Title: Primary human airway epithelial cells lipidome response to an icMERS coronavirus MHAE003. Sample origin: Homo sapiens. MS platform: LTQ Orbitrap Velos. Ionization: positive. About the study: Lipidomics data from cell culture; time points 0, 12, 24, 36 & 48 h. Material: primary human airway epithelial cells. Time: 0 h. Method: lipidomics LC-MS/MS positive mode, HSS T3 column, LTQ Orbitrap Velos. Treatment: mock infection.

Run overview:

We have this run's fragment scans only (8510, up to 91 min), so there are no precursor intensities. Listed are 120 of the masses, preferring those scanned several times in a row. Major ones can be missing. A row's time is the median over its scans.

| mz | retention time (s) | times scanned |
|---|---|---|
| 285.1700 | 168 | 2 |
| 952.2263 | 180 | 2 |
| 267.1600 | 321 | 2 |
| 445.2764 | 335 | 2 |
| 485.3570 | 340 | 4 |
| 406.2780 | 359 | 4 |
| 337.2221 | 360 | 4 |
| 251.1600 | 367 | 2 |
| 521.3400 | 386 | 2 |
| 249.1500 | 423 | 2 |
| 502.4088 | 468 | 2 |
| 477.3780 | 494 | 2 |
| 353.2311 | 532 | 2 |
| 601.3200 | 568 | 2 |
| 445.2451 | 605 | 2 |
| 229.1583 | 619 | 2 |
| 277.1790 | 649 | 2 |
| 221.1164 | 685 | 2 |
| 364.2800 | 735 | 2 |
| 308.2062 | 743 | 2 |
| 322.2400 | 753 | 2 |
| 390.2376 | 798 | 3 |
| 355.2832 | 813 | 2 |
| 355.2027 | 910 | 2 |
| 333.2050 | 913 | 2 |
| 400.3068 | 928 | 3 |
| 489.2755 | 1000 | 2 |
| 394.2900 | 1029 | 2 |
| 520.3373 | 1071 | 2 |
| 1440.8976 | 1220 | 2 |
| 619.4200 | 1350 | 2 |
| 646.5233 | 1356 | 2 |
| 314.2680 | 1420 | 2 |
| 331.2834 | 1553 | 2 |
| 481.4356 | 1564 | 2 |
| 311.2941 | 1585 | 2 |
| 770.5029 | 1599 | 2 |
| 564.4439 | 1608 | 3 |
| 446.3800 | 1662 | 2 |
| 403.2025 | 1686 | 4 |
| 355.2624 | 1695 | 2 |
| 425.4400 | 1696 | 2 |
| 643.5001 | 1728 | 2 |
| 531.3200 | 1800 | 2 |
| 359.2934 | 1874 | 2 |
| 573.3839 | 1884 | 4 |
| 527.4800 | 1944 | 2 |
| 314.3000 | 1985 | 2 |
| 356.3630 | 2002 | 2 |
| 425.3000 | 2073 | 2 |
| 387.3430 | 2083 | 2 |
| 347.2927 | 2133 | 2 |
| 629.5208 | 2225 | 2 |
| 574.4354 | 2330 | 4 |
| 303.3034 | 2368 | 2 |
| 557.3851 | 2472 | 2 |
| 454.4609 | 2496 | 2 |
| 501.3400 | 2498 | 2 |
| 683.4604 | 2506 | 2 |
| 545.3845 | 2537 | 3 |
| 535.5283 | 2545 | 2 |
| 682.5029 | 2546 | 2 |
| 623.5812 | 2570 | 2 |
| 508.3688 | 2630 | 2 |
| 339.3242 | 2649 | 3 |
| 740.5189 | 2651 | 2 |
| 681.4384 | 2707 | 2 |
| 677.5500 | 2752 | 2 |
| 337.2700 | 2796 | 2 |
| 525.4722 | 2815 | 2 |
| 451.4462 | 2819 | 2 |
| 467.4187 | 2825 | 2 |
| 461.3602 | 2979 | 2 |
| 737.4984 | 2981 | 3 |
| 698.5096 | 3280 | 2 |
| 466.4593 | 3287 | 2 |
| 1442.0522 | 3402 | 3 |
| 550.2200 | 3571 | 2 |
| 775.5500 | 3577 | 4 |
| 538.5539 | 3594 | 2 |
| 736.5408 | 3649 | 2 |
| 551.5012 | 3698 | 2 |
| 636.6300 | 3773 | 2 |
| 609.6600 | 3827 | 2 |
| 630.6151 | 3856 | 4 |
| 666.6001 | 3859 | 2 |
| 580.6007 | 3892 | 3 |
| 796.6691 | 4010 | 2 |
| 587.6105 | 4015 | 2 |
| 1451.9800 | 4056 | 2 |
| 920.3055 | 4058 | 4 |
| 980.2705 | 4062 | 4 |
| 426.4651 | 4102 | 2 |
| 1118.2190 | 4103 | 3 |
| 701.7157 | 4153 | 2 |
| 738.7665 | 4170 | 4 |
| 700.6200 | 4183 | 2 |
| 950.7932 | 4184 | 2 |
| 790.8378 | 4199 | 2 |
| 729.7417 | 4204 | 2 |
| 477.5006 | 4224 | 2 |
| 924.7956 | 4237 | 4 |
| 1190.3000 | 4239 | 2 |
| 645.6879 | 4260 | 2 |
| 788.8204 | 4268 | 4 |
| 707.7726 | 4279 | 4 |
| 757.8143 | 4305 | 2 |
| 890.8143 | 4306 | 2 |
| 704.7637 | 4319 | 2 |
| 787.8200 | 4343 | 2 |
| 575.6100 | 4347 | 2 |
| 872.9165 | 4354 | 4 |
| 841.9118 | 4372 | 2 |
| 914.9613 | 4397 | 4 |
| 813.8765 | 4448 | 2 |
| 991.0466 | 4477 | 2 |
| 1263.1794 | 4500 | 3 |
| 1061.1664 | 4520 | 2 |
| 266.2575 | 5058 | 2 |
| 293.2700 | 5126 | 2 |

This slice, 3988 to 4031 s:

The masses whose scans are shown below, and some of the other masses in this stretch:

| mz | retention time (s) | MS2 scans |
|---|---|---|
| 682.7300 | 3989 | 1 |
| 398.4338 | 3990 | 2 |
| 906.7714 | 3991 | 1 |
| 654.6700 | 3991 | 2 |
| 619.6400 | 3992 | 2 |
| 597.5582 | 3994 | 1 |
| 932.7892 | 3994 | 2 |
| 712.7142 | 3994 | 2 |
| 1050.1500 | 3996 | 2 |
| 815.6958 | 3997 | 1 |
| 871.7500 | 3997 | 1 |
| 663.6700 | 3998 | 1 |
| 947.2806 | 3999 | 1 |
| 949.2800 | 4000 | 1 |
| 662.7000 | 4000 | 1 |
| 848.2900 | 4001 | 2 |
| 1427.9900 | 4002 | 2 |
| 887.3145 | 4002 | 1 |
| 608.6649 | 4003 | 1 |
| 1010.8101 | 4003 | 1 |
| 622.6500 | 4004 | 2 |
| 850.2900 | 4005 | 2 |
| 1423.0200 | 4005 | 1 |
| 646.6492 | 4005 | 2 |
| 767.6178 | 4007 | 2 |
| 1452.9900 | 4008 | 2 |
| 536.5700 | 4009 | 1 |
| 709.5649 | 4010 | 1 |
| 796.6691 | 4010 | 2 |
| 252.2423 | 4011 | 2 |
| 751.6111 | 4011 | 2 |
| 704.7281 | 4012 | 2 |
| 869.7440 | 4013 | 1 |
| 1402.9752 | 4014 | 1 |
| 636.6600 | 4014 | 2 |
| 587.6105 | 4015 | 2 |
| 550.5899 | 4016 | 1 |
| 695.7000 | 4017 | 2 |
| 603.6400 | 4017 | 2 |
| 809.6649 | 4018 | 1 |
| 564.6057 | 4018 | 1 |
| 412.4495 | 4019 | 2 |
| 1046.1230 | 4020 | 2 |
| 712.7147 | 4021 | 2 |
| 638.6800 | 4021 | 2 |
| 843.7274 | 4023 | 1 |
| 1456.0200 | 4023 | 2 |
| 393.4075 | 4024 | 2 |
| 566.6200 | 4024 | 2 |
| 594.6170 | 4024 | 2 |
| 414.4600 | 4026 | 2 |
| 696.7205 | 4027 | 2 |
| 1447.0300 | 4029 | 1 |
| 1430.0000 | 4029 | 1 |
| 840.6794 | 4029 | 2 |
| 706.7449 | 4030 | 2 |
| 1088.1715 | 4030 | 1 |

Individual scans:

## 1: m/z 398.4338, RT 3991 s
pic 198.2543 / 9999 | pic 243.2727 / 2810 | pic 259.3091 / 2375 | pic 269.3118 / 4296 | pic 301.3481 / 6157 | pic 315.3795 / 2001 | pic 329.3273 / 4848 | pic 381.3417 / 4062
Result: Ion formula C26H56NO+; adduct and structure open. A better scan would help confirm this. Some main peaks are unassigned, so the spectrum may be mixed.

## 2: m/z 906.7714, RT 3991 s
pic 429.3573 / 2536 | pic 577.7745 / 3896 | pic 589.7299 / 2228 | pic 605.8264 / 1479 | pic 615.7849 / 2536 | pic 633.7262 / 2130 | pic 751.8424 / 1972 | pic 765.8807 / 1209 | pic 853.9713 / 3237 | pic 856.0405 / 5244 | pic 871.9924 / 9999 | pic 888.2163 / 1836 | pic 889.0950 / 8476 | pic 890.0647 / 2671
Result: Likely siloxane background ion. A better scan would help confirm this.

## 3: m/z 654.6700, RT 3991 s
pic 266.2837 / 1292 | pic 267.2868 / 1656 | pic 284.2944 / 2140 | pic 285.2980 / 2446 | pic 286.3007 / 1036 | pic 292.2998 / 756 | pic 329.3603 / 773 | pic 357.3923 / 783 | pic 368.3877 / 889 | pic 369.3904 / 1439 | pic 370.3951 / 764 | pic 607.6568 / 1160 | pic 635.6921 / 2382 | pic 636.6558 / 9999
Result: Likely inorganic or metal-containing ion. A better scan would help confirm this.

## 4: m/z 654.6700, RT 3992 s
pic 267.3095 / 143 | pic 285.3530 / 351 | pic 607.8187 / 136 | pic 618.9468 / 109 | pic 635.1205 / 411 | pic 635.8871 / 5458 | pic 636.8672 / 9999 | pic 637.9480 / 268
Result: Likely inorganic or metal-containing ion. A better scan would help confirm this.

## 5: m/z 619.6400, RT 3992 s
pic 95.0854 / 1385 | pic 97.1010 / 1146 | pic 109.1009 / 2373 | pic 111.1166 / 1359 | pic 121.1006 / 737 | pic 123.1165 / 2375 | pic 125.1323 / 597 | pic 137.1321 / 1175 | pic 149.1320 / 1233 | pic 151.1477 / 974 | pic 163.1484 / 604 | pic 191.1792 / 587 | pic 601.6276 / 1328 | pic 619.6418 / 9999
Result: Ion C42H83O2+, likely [M+H]+ of C42H82O2; structure open.
Peaks: m/z 95.0854 C7H11+; m/z 97.1010 C7H13+; m/z 109.1009 C8H13+; m/z 111.1166 C8H15+; m/z 121.1006 C9H13+; m/z 123.1165 C9H15+; m/z 125.1323 C9H17+; m/z 137.1321 C10H17+; m/z 149.1320 C11H17+; m/z 151.1477 C11H19+; m/z 163.1484 C12H19+; m/z 191.1792 C14H23+; m/z 601.6276 C42H81O+ (loss of H2O); m/z 619.6418 C42H83O2+ (precursor)

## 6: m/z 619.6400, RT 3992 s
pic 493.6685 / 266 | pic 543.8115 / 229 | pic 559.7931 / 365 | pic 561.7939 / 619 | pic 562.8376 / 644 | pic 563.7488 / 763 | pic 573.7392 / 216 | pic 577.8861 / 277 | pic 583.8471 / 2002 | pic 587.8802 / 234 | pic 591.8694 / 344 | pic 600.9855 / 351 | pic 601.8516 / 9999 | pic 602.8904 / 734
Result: Ion formula C42H83O2+; adduct and structure open. A better scan would help confirm this.

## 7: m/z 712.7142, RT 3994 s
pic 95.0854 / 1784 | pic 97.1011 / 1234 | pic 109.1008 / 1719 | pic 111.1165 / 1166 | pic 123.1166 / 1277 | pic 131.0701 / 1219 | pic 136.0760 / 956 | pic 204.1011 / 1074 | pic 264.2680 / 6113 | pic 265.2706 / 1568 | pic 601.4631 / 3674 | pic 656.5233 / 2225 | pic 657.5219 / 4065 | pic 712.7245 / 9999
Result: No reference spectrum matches. Formula: undetermined. Low-mass fragments fit 136.0760 C8H10NO+, 123.1166 C9H15+, 111.1165 C8H15+, 109.1008 C8H13+, 97.1011 C7H13+, 95.0854 C7H11+.

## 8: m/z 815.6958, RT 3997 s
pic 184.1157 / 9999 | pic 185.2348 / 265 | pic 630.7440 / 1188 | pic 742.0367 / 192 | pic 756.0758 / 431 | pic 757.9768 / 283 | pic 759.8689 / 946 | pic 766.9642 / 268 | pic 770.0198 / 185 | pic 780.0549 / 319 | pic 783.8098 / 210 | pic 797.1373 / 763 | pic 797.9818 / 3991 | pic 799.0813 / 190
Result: Tentative composition C47H96N2O6P+. Some main peaks are unassigned, so the spectrum may be mixed.

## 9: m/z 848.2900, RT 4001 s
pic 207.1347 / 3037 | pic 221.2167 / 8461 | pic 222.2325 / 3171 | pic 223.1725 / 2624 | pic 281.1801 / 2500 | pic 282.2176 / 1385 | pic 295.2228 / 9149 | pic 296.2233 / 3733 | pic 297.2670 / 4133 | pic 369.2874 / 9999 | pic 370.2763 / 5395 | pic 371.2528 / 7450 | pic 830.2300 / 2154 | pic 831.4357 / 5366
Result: Likely siloxane background ion. A better scan would help confirm this.

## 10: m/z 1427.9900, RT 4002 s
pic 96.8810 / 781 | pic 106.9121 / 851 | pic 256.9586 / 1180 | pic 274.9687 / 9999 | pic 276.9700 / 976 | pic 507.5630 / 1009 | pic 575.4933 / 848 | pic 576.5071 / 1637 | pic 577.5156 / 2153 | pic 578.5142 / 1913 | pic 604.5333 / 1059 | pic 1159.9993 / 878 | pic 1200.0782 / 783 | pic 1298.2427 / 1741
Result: Tentative composition C77H144NaO17P2+. The selected precursor is its M+2 isotope peak.

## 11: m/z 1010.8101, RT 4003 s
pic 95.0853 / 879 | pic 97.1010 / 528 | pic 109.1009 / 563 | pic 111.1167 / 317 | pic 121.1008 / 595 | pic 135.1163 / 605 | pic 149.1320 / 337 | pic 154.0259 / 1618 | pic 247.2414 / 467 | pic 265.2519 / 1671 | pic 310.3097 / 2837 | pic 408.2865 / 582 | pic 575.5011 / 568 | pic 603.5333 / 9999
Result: Ion C59H113NO9P+, likely [M+H]+ of C59H112NO9P; structure open.
Chance of each structure for C59H112NO9P [M+H]+: CCCCCCCCC=CCCCCCCCC(=O)OCC(COP(=O)(O)OCCNC(=O)CCCCCCCCCCCCCCCCC)OC(=O)CCCCCCCC=CCCCCCCCC, p=0.44; not listed, p=0.56
Peaks: m/z 95.0853 C7H11+; m/z 97.1010 C7H13+; m/z 109.1009 C8H13+; m/z 121.1008 C9H13+; m/z 135.1163 C10H15+; m/z 154.0259 C3H9NO4P+; m/z 247.2414 C18H31+; m/z 265.2519 C18H33O+; m/z 310.3097 C20H40NO+; m/z 575.5011 C37H67O4+; m/z 603.5333 C39H71O4+

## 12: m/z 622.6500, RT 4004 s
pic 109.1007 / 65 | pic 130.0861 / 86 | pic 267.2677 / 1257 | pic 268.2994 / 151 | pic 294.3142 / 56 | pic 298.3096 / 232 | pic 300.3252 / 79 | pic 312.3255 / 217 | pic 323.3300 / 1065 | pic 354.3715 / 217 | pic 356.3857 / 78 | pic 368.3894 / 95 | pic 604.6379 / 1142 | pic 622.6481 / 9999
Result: Ion C41H84NO2+, likely [M+H]+ of C41H83NO2; structure open.
Peaks: m/z 109.1007 C8H13+; m/z 130.0861 C6H12NO2+; m/z 267.2677 C18H35O+; m/z 268.2994 C18H38N+; m/z 294.3142 C20H40N+; m/z 298.3096 C19H40NO+; m/z 300.3252 C19H42NO+; m/z 312.3255 C20H42NO+; m/z 323.3300 C22H43O+; m/z 354.3715 C23H48NO+; m/z 356.3857 C23H50NO+; m/z 368.3894 C24H50NO+; m/z 604.6379 C41H82NO+ (loss of H2O); m/z 622.6481 C41H84NO2+ (precursor)

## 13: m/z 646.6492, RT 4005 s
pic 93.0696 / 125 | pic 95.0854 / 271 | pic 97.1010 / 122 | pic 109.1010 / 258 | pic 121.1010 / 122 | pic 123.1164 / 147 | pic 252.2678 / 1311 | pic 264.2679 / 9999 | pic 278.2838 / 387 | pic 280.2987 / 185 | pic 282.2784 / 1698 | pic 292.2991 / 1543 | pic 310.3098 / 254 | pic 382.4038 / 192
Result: Lipid: Cer 18:1;O2/25:0 (C43H85NO3, [M+H-H2O]+). Double-bond positions are not determined.
Peaks: m/z 252.2678 C17H34N+; m/z 264.2679 C18H34N+; m/z 282.2784 C18H36NO+; m/z 292.2991 C20H38N+

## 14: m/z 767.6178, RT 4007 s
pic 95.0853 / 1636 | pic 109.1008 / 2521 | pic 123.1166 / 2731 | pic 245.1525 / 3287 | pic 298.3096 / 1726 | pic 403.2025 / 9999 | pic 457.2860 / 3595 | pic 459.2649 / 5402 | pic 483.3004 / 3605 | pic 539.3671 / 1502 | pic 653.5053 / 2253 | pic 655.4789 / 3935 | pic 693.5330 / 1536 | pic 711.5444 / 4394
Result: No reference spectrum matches. Formula: undetermined. Low-mass fragments fit 123.1166 C9H15+, 109.1008 C8H13+, 95.0853 C7H11+.

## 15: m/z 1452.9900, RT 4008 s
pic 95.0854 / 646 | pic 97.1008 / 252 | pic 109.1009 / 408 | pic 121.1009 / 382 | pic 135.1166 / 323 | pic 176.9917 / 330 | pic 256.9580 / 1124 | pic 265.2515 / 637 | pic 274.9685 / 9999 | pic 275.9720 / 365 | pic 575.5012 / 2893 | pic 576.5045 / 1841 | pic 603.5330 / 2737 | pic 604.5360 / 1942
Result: Tentative composition C79H146NaO17P2+. The selected precursor is its M+1 isotope peak.

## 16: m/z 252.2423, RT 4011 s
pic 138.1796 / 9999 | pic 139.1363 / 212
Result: Ion formula C15H30N3+; adduct and structure open. A better scan would help confirm this. Some main peaks are unassigned, so the spectrum may be mixed.

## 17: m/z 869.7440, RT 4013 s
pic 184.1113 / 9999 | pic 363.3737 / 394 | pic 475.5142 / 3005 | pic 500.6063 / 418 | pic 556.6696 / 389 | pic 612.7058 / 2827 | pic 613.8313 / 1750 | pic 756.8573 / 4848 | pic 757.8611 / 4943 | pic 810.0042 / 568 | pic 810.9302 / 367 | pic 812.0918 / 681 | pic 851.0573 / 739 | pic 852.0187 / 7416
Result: Tentative composition C51H102N2O6P+. A better scan would help confirm this.

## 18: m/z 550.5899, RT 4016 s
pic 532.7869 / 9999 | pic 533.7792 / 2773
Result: Tentative composition C37H76NO+.

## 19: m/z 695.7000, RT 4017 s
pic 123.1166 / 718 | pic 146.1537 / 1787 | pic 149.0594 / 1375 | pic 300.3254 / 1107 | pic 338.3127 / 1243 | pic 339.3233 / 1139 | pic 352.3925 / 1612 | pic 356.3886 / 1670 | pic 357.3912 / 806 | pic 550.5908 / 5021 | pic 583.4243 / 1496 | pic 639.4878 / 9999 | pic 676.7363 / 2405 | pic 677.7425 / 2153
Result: Tentative composition C44H91N2O3+. This ion alone may not settle the call.

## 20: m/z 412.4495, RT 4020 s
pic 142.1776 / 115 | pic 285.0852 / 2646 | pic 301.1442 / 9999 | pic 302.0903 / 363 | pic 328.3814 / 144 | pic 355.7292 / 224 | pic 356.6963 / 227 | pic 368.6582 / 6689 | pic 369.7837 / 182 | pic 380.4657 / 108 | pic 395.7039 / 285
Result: Tentative composition C27H58NO+. A better scan would help confirm this. Some main peaks are unassigned, so the spectrum may be mixed.

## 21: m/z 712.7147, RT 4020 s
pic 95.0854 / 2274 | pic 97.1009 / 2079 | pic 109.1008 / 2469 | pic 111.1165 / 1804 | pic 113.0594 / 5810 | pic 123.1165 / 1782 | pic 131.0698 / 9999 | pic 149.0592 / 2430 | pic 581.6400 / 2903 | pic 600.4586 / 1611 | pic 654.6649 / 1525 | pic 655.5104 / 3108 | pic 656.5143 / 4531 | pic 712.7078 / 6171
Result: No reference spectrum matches. Formula: undetermined. Low-mass fragments fit 123.1165 C9H15+, 111.1165 C8H15+, 109.1008 C8H13+, 97.1009 C7H13+, 95.0854 C7H11+.

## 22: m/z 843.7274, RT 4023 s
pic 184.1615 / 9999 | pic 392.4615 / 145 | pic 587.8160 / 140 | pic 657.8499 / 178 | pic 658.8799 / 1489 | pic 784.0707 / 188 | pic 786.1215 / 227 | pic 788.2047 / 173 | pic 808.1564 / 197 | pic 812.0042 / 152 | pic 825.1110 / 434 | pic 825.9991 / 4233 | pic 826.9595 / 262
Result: Ion formula C49H100N2O6P+; adduct and structure open. A better scan would help confirm this. Some main peaks are unassigned, so the spectrum may be mixed.

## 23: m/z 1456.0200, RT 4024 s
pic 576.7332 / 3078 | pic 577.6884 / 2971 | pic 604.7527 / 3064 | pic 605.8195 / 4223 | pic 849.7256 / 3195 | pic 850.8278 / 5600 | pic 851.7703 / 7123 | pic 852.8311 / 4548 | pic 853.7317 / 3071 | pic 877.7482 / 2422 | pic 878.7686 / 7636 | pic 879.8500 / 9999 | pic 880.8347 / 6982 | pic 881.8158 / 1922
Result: Tentative composition C81H149O17P2+. This ion alone may not settle the call. Some main peaks are unassigned, so the spectrum may be mixed.

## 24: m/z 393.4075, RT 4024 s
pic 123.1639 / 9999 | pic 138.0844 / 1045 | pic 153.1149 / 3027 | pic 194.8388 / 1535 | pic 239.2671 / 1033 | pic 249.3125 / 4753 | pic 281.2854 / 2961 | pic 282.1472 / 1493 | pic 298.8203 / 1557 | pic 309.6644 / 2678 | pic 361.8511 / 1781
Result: Ion formula C27H53O+; adduct and structure open. A better scan would help confirm this. Some main peaks are unassigned, so the spectrum may be mixed.

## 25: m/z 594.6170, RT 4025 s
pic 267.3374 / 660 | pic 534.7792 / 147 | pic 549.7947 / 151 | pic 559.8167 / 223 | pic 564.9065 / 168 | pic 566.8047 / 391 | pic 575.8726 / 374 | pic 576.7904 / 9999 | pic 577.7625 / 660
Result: Ion formula C39H80NO2+; adduct and structure open. A better scan would help confirm this.

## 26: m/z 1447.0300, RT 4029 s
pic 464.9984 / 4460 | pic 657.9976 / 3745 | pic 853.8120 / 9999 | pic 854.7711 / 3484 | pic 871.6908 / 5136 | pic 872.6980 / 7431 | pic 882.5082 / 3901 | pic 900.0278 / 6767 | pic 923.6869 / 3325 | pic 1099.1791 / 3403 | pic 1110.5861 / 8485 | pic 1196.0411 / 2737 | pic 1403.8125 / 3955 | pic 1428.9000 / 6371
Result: Tentative composition C79H150NO17P2+. This ion alone may not settle the call. Some main peaks are unassigned, so the spectrum may be mixed.

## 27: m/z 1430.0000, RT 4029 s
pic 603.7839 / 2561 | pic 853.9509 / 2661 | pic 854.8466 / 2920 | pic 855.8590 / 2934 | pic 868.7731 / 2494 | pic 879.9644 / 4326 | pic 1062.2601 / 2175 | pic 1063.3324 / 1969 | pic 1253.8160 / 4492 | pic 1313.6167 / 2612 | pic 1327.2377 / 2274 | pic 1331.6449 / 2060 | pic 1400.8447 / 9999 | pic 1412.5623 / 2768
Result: Tentative composition C79H147O17P2+. This ion alone may not settle the call. Some main peaks are unassigned, so the spectrum may be mixed.

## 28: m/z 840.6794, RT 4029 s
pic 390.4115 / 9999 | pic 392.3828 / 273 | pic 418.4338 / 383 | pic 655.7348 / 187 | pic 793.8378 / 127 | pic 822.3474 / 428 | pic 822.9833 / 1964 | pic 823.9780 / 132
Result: Ion formula C49H95NO7P+; adduct and structure open. A better scan would help confirm this.

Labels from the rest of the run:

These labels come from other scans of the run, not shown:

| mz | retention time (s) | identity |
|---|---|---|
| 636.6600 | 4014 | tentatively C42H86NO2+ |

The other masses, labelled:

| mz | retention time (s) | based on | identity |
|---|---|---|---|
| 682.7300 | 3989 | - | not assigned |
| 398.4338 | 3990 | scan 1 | probably C26H56NO+ (the spectrum may be mixed) |
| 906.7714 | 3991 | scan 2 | probably a siloxane background ion |
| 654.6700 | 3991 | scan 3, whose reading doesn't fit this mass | not assigned |
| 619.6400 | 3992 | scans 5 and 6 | probably C42H82O2 [M+H]+ |
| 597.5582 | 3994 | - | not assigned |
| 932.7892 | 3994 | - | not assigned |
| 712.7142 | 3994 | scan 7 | not assigned |
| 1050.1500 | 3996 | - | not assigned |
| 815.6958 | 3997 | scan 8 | tentatively C47H96N2O6P+ (the spectrum may be mixed) |
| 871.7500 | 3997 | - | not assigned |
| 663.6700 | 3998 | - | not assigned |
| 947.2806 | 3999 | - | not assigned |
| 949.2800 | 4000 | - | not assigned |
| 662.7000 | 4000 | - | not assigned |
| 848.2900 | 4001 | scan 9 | probably a siloxane background ion |
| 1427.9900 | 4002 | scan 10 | perhaps an isotope peak of C77H144NaO17P2+ |
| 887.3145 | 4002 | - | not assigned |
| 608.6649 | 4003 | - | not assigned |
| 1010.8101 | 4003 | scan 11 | probably C59H112NO9P [M+H]+ |
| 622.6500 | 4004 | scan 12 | probably C41H83NO2 [M+H]+ |
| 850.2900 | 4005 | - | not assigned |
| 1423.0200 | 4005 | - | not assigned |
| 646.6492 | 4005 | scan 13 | Cer 18:1;O2/25:0, C43H85NO3 [M+H-H2O]+ |
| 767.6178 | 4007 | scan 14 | not assigned |
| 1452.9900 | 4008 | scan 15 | perhaps an isotope peak of C79H146NaO17P2+ |
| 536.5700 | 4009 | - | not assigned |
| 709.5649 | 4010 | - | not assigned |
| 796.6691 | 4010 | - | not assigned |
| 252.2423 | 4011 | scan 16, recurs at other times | probably C15H30N3+ (the spectrum may be mixed) (perhaps background, or a peak's tail) |
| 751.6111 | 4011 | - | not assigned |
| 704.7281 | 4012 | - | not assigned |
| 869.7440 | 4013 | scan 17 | tentatively C51H102N2O6P+ |
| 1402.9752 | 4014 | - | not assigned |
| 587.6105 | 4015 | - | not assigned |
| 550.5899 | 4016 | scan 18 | tentatively C37H76NO+ |
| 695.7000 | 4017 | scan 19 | tentatively C44H91N2O3+ |
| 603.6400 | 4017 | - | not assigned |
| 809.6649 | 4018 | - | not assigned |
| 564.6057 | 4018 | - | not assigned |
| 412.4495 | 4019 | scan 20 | tentatively C27H58NO+ (the spectrum may be mixed) |
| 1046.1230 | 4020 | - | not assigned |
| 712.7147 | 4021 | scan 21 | not assigned |
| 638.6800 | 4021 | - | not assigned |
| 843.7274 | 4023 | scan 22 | probably C49H100N2O6P+ (the spectrum may be mixed) |
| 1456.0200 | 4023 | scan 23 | tentatively C81H149O17P2+ (the spectrum may be mixed) |
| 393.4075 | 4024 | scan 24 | probably C27H53O+ (the spectrum may be mixed) |
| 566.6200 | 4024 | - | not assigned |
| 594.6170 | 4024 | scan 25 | probably C39H80NO2+ |
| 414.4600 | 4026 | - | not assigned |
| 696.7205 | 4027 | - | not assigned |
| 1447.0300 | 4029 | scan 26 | tentatively C79H150NO17P2+ (the spectrum may be mixed) |
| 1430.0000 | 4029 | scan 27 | tentatively C79H147O17P2+ (the spectrum may be mixed) |
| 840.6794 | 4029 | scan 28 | probably C49H95NO7P+ |
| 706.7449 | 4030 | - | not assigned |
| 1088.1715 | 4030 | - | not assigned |